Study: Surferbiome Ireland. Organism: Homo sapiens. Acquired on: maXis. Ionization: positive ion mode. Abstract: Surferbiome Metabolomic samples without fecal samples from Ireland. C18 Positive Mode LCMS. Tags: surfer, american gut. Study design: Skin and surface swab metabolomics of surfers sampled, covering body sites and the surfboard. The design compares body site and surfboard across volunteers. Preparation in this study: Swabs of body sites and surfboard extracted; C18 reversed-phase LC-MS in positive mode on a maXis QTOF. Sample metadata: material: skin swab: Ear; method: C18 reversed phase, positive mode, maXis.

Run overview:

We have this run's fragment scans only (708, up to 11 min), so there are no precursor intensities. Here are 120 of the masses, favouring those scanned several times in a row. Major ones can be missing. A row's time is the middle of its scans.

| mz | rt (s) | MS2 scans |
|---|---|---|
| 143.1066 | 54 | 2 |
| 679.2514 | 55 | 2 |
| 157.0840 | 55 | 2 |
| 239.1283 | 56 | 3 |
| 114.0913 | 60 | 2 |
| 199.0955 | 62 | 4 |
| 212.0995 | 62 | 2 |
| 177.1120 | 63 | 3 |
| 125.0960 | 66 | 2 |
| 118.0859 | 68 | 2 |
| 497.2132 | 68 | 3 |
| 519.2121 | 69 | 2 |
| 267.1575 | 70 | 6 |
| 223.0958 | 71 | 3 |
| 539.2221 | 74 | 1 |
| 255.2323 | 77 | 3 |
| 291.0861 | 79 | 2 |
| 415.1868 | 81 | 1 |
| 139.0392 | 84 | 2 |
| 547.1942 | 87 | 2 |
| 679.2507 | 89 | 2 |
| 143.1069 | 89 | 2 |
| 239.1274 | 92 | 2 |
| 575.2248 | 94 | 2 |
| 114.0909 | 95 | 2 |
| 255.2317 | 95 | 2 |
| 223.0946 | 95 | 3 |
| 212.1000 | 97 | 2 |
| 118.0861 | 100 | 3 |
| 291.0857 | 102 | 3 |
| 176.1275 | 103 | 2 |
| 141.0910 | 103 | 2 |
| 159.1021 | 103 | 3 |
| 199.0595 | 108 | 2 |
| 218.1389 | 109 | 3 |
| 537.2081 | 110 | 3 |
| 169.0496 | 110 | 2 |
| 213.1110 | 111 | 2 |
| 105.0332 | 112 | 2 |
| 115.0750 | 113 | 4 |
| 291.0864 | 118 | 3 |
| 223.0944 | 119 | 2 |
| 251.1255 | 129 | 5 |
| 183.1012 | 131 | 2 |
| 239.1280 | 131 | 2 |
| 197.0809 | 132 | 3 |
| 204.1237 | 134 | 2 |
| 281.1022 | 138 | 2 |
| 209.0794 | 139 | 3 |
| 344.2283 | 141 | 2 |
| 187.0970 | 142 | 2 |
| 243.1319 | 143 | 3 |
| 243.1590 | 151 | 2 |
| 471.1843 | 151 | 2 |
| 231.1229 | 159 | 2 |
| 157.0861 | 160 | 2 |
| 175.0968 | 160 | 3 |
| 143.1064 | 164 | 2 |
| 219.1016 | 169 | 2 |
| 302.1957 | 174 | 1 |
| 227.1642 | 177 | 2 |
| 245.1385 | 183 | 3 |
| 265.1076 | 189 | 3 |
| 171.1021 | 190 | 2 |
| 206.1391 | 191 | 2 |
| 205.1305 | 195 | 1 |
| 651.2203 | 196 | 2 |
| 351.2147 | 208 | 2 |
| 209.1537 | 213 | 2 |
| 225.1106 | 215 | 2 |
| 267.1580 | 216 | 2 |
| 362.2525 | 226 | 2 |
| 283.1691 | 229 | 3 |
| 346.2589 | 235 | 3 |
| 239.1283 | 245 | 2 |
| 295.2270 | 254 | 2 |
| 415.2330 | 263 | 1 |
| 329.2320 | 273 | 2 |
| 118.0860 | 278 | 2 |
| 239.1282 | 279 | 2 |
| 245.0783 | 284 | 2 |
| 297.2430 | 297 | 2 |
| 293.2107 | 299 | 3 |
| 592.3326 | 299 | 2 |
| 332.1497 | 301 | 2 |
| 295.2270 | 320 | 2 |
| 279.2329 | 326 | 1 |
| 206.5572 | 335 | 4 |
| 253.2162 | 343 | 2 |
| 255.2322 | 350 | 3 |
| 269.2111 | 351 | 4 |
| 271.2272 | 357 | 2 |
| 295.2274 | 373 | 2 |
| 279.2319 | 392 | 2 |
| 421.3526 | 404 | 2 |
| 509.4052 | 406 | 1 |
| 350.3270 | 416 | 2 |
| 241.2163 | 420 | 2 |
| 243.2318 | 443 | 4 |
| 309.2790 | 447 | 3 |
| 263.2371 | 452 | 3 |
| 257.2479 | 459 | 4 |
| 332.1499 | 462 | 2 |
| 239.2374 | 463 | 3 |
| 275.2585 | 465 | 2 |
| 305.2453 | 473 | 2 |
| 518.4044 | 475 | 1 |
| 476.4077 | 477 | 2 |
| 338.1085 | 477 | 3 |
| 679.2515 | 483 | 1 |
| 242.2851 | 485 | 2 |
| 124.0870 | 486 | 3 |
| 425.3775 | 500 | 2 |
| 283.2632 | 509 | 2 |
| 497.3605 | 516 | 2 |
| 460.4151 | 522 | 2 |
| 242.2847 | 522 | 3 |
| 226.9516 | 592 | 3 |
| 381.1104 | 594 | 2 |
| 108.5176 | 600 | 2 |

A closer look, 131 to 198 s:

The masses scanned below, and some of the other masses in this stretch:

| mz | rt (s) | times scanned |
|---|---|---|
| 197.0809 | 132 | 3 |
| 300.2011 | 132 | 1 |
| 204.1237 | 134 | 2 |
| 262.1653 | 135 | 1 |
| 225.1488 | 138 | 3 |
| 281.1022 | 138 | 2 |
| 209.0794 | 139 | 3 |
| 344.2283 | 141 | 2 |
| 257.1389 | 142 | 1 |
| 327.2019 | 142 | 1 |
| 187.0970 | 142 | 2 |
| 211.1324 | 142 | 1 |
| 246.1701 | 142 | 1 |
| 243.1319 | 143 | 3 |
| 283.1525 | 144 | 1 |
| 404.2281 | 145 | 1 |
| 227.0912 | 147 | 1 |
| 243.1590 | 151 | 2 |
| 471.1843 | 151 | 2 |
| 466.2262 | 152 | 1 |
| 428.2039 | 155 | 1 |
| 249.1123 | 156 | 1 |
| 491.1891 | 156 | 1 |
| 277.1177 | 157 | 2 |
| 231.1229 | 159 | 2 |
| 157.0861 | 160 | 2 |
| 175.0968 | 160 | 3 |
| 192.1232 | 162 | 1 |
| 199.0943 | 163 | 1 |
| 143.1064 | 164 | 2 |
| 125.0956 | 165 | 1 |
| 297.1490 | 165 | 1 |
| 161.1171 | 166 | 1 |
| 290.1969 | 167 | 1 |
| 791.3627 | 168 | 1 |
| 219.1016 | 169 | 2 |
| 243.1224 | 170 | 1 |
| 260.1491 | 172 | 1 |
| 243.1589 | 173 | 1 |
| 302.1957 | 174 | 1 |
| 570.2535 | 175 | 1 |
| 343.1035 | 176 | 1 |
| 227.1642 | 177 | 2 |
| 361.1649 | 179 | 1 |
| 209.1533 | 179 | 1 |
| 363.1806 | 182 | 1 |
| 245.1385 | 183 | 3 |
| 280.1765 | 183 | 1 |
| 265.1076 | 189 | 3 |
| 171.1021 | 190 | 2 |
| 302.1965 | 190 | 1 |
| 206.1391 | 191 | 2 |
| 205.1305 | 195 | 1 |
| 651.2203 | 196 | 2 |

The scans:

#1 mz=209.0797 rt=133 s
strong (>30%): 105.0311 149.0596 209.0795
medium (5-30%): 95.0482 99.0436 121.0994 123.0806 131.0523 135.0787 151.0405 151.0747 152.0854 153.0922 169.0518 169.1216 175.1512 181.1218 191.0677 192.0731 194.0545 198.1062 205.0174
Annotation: Ion formula probably C9H14NaO4+. This scan alone may not settle the call. Confidence 0.77.
Assigned peaks:
- m/z 95.0482 C6H7O+
- m/z 99.0436 C5H7O2+
- m/z 105.0311 C5H6NaO+
- m/z 123.0806 C8H11O+
- m/z 135.0787 C7H12NaO+
- m/z 149.0596 C9H9O2+
- m/z 151.0747 C9H11O2+
- m/z 191.0677 C9H12NaO3+
- m/z 209.0795 C9H14NaO4+ precursor

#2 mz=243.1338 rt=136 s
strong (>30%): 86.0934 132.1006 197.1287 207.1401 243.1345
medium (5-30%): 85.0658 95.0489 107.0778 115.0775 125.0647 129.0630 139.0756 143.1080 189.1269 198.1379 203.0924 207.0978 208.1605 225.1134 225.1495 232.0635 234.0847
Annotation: Ion formula probably C11H19N2O4+. Much of the strong signal is not assigned to this ion.

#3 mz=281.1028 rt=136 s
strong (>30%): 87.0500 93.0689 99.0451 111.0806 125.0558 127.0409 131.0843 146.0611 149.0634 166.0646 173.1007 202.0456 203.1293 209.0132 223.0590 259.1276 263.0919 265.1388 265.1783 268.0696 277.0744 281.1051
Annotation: Ion formula probably C14H17O6+. This scan alone may not settle the call. Much of the strong signal is not assigned to this ion.

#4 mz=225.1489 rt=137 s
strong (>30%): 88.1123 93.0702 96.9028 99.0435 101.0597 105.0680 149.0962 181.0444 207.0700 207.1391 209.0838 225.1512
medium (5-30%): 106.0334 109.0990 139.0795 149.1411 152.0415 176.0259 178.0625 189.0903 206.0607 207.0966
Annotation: Neutral losses: H2O to 207.1391. Fragments with one fitting formula: 93.0702 C7H9+, 88.1123 C5H14N+.

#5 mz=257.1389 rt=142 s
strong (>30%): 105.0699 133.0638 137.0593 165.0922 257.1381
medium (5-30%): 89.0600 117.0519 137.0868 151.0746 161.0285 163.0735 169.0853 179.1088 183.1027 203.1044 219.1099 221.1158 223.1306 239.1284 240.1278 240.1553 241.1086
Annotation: Ion formula probably C13H21O5+.

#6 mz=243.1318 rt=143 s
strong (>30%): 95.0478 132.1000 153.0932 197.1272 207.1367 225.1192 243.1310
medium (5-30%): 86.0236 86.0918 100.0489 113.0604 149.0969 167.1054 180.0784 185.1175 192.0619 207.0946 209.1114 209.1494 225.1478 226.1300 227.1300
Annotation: Unassigned.

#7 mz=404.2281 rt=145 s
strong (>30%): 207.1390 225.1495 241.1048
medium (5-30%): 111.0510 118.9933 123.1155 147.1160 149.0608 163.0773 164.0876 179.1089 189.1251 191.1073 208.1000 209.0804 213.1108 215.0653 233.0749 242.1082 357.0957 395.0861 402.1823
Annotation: Likely formula C19H30O8 ([M+NH4]+, ion C19H34NO8+).

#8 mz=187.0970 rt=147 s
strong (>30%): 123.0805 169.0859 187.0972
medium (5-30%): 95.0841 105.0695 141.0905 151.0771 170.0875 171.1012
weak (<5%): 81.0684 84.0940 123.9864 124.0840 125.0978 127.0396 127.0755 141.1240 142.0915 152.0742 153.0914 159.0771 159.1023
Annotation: Likely formula C9H14O4 ([M+H]+, ion C9H15O4+). Confidence 0.93.
Assigned peaks:
- m/z 105.0695 C8H9+
- m/z 123.0805 C8H11O+
- m/z 127.0396 C6H7O3+
- m/z 127.0755 C7H11O2+
- m/z 141.0905 C8H13O2+
- m/z 159.1023 C8H15O3+
- m/z 169.0859 C9H13O3+
- m/z 187.0972 C9H15O4+ precursor
Chance of each structure for C9H14O4 [M+H]+:
- 3-(7-oxooxepan-2-yl)propanoic acid, O=C(O)CCC1CCCCC(=O)O1: 0.06
- none of these: 0.94

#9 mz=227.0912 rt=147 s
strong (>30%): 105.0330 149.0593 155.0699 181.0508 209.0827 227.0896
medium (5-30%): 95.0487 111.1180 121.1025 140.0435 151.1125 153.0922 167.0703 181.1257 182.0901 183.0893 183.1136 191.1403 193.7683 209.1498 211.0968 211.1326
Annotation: Neutral losses: C2H4O2 to 167.0703, C5H8O4 to 95.0487. Formula candidates: C11H15O5+, score 0.90. Top candidate: [M+H]+ of C11H14O5. Under C11H15O5+: peaks explained: 167.0703 C9H11O3+, 155.0699 C8H11O3+, 149.0593 C9H9O2+, 105.0330 C7H5O+, 95.0487 C6H7O+.

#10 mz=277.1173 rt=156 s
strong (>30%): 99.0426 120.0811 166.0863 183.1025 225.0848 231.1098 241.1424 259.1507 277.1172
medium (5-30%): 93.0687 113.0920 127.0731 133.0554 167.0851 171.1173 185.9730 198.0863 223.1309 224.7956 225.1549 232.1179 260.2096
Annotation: Ion formula probably C14H17N2O4+. This scan alone may not settle the call.

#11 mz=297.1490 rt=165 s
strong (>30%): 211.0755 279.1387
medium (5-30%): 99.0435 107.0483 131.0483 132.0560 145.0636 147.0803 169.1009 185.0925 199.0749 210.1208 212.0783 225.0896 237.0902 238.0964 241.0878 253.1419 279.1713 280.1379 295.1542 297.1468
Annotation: Composition C19H21O3+; not identified further. Confidence 1.00.
Assigned peaks:
- m/z 99.0435 C5H7O2+
- m/z 107.0483 C7H7O+
- m/z 131.0483 C9H7O+
- m/z 132.0560 C9H8O+•
- m/z 147.0803 C10H11O+
- m/z 169.1009 C13H13+
- m/z 199.0749 C13H11O2+
- m/z 211.0755 C14H11O2+
- m/z 225.0896 C15H13O2+
- m/z 237.0902 C16H13O2+
- m/z 279.1387 C19H19O2+
- m/z 297.1468 C19H21O3+ precursor

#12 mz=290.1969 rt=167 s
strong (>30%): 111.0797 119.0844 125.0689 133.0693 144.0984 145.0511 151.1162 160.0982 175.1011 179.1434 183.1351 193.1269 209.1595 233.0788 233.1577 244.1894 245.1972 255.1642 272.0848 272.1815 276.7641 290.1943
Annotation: Ion formula probably C14H28NO5+. Much of the strong signal is not assigned to this ion.

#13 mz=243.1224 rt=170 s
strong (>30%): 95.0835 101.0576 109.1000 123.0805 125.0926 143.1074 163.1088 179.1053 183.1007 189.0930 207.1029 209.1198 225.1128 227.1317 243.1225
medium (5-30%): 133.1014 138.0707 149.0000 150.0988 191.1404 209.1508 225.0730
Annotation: Ion formula probably C12H19O5+. Much of the strong signal is not assigned to this ion.

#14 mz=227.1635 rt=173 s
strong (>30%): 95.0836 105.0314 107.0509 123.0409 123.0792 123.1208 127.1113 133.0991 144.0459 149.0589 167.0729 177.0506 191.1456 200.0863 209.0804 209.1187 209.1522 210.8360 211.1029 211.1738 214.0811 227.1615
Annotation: Neutral losses: H2O to 209.1522.

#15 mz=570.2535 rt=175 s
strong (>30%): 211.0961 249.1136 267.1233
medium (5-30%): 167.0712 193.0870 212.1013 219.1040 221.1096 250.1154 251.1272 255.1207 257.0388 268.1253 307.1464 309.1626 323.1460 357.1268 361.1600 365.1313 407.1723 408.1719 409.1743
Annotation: [M+NH4]+ of C27H36O12; probably Lyoniside, COc1cc(C2c3c(cc(OC)c(O)c3OC)CC(CO)C2COC2OCC(O)C(O)C2O)cc(OC)c1O or a near isomer. Confidence 0.74.
Assigned peaks:
- m/z 167.0712 C9H11O3+
- m/z 193.0870 C11H13O3+
- m/z 211.0961 C11H15O4+
- m/z 219.1040 C16H13N+•
- m/z 249.1136 C14H17O4+
- m/z 251.1272 C14H19O4+
- m/z 267.1233 C14H19O5+
- m/z 307.1464 C24H19+
- m/z 309.1626 C24H21+
Chance of each structure for C27H36O12 [M+NH4]+:
- Lyoniside, COc1cc(C2c3c(cc(OC)c(O)c3OC)CC(CO)C2COC2OCC(O)C(O)C2O)cc(OC)c1O: 0.09
- COc1cc(C2c3c(cc(OC)c(OC4OCC(O)C(O)C4O)c3OC)CC(CO)C2CO)cc(OC)c1O: 0.06
- none of these: 0.85

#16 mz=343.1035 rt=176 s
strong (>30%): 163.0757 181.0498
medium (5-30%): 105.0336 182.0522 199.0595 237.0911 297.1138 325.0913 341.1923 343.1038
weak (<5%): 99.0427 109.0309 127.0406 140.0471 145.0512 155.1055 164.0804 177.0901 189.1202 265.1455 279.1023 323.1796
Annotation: Composition C15H19O9+; not identified further. Confidence 0.99.
Assigned peaks:
- m/z 105.0336 C7H5O+
- m/z 163.0757 C10H11O2+
- m/z 181.0498 C9H9O4+
- m/z 199.0595 C9H11O5+
- m/z 325.0913 C15H17O8+
- m/z 343.1038 C15H19O9+ precursor

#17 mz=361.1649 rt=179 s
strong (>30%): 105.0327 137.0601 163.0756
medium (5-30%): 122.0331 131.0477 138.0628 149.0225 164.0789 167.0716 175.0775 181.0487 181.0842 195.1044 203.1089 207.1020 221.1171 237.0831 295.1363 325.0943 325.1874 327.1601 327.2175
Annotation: Composition C20H25O6+; not identified further. Confidence 0.99.
Assigned peaks:
- m/z 105.0327 C7H5O+
- m/z 137.0601 C8H9O2+
- m/z 149.0225 C8H5O3+
- m/z 163.0756 C10H11O2+
- m/z 181.0487 C9H9O4+
- m/z 207.1020 C12H15O3+
- m/z 221.1171 C13H17O3+

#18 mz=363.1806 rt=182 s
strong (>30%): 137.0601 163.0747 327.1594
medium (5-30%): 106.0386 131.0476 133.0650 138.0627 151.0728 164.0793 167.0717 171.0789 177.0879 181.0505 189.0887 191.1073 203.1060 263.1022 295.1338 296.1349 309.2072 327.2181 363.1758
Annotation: Likely Secoisolariciresinol, COc1cc(CC(CO)C(CO)Cc2ccc(O)c(OC)c2)ccc1O (C20H26O6, [M+H]+). Confidence 0.86. Class: Dibenzylbutane lignans.
Assigned peaks:
- m/z 133.0650 C9H9O+
- m/z 137.0601 C8H9O2+ from *Cc1ccc(O)c(OC)c1
- m/z 163.0747 C10H11O2+
- m/z 181.0505 C9H9O4+
- m/z 191.1073 C12H15O2+
- m/z 203.1060 C13H15O2+
- m/z 295.1338 C19H19O3+
- m/z 327.1594 C20H23O4+
Chance of each structure for C20H26O6 [M+H]+:
- Secoisolariciresinol, COc1cc(CC(CO)C(CO)Cc2ccc(O)c(OC)c2)ccc1O: 0.86
- none of these: 0.14

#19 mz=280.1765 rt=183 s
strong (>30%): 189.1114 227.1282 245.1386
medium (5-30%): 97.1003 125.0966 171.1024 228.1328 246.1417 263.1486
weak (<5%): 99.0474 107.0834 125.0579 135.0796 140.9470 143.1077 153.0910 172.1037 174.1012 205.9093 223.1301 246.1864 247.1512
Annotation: Likely formula C12H22O6 ([M+NH4]+, ion C12H26NO6+). Confidence 0.97.
Assigned peaks:
- m/z 97.1003 C7H13+
- m/z 125.0966 C8H13O+
- m/z 171.1024 C9H15O3+
- m/z 189.1114 C9H17O4+
- m/z 227.1282 C12H19O4+
- m/z 245.1386 C12H21O5+
- m/z 263.1486 C12H23O6+

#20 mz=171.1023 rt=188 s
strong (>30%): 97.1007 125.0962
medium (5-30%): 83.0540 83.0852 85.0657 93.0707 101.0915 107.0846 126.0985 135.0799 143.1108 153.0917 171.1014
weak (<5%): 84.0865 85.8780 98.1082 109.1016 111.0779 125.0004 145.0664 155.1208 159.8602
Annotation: Composition C9H15O3+; not identified further. Confidence 1.00.
Assigned peaks:
- m/z 83.0852 C6H11+
- m/z 85.0657 C5H9O+
- m/z 93.0707 C7H9+
- m/z 97.1007 C7H13+
- m/z 107.0846 C8H11+
- m/z 109.1016 C8H13+
- m/z 125.0962 C8H13O+
- m/z 135.0799 C9H11O+
- m/z 153.0917 C9H13O2+
- m/z 171.1014 C9H15O3+ precursor

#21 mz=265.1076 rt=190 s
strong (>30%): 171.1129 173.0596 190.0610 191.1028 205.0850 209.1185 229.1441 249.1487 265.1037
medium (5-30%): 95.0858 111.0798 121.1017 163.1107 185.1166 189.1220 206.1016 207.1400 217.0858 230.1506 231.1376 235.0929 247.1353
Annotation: Neutral losses: C2H4O2 to 205.0850. Fragments with one fitting formula: 121.1017 C9H13+, 95.0858 C7H11+.

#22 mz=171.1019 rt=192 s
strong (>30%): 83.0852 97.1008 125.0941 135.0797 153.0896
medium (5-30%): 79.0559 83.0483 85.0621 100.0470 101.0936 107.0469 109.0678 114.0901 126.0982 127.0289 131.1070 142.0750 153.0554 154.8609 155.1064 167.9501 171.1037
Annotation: Likely formula C9H14O3 ([M+H]+, ion C9H15O3+).

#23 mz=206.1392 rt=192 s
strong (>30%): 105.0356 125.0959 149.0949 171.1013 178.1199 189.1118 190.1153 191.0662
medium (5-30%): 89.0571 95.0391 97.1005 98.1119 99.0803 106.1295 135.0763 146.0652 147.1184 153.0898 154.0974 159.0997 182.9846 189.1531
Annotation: Composition C9H20NO4+; not identified further. Much of the strong signal is not assigned to this ion.

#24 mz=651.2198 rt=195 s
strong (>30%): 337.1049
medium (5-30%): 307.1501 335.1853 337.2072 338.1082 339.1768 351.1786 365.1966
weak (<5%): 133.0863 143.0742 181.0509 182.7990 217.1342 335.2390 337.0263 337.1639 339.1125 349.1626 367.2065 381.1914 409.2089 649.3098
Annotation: Formula only (level 4): ion C25H39N4O14S+; adduct uncertain.
Assigned peaks:
- m/z 365.1966 C20H29O6+

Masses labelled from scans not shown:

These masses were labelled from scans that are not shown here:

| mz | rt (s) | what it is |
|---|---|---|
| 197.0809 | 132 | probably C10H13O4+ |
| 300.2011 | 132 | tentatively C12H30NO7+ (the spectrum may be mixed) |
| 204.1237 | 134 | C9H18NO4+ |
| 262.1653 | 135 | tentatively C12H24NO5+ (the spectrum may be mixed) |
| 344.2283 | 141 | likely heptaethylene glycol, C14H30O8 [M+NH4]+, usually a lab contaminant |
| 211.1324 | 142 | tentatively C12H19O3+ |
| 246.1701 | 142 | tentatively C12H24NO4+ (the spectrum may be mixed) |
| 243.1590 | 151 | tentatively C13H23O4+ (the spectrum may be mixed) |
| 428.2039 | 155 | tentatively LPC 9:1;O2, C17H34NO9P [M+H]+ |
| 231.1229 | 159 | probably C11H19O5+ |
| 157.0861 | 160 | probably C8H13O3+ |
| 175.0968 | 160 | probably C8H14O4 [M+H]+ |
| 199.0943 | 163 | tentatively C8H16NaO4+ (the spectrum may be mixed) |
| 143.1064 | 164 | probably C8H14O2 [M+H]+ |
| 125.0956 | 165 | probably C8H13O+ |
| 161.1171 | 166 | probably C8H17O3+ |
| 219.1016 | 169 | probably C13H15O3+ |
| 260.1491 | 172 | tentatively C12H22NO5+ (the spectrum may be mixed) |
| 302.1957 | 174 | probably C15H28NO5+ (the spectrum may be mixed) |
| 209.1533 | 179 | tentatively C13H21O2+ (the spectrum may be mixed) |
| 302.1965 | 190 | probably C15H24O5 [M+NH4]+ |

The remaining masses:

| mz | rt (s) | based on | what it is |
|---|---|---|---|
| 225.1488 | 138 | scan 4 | unlabelled |
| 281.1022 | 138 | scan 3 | tentatively C14H17O6+ (the spectrum may be mixed) |
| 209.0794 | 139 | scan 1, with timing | probably [M+Na]+ of the molecule that gives 187.0970 (C9H14O4) |
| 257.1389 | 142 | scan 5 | tentatively C13H21O5+ |
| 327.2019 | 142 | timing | probably [M+H]+ of the molecule that gives 344.2283 (likely heptaethylene glycol), usually a lab contaminant |
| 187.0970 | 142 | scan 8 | probably C9H14O4 [M+H]+ |
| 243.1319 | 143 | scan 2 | tentatively C11H19N2O4+ (the spectrum may be mixed) |
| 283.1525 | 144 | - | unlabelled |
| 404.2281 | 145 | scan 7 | probably C19H30O8 [M+NH4]+ |
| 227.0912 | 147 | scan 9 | unlabelled |
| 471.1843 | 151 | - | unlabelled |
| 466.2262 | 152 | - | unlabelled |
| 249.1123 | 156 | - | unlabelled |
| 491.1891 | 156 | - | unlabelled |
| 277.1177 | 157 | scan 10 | tentatively C14H17N2O4+ |
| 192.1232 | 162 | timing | probably [M+NH4]+ of the molecule that gives 175.0968 (C8H14O4) |
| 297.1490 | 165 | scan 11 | C19H21O3+ |
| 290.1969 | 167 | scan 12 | tentatively C14H28NO5+ (the spectrum may be mixed) |
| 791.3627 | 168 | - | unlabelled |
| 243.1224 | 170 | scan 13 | tentatively C12H19O5+ (the spectrum may be mixed) |
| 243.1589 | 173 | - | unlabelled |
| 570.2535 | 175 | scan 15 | likely Lyoniside or an isomer, C27H36O12 [M+NH4]+ |
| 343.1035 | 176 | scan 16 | C15H19O9+ |
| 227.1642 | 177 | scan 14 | unlabelled |
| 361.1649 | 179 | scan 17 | C20H25O6+ |
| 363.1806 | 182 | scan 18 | likely Secoisolariciresinol, C20H26O6 [M+H]+ |
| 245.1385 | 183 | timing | probably [M+H-H2O]+ of the molecule that gives 280.1765 (C12H22O6) |
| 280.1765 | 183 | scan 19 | probably C12H22O6 [M+NH4]+ |
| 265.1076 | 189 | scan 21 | unlabelled |
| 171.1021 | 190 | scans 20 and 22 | probably C9H14O3 [M+H]+ |
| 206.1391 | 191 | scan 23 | probably C9H20NO4+ (the spectrum may be mixed) |
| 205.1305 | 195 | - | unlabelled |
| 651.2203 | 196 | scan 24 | C25H39N4O14S+ |

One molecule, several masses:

- At 141 s, 2 masses probably come from one molecule, likely heptaethylene glycol (C14H30O8), usually a lab contaminant: 344.2283 [M+NH4]+ and 327.2019 [M+H]+.
- At 142 s, 2 masses probably come from one molecule, C9H14O4: 187.0970 [M+H]+ and 209.0794 [M+Na]+.
- At 160 s, 2 masses probably come from one molecule, C8H14O4: 175.0968 [M+H]+ and 192.1232 [M+NH4]+.
- At 183 s, 2 masses probably come from one molecule, C12H22O6: 280.1765 [M+NH4]+ and 245.1385 [M+H-H2O]+.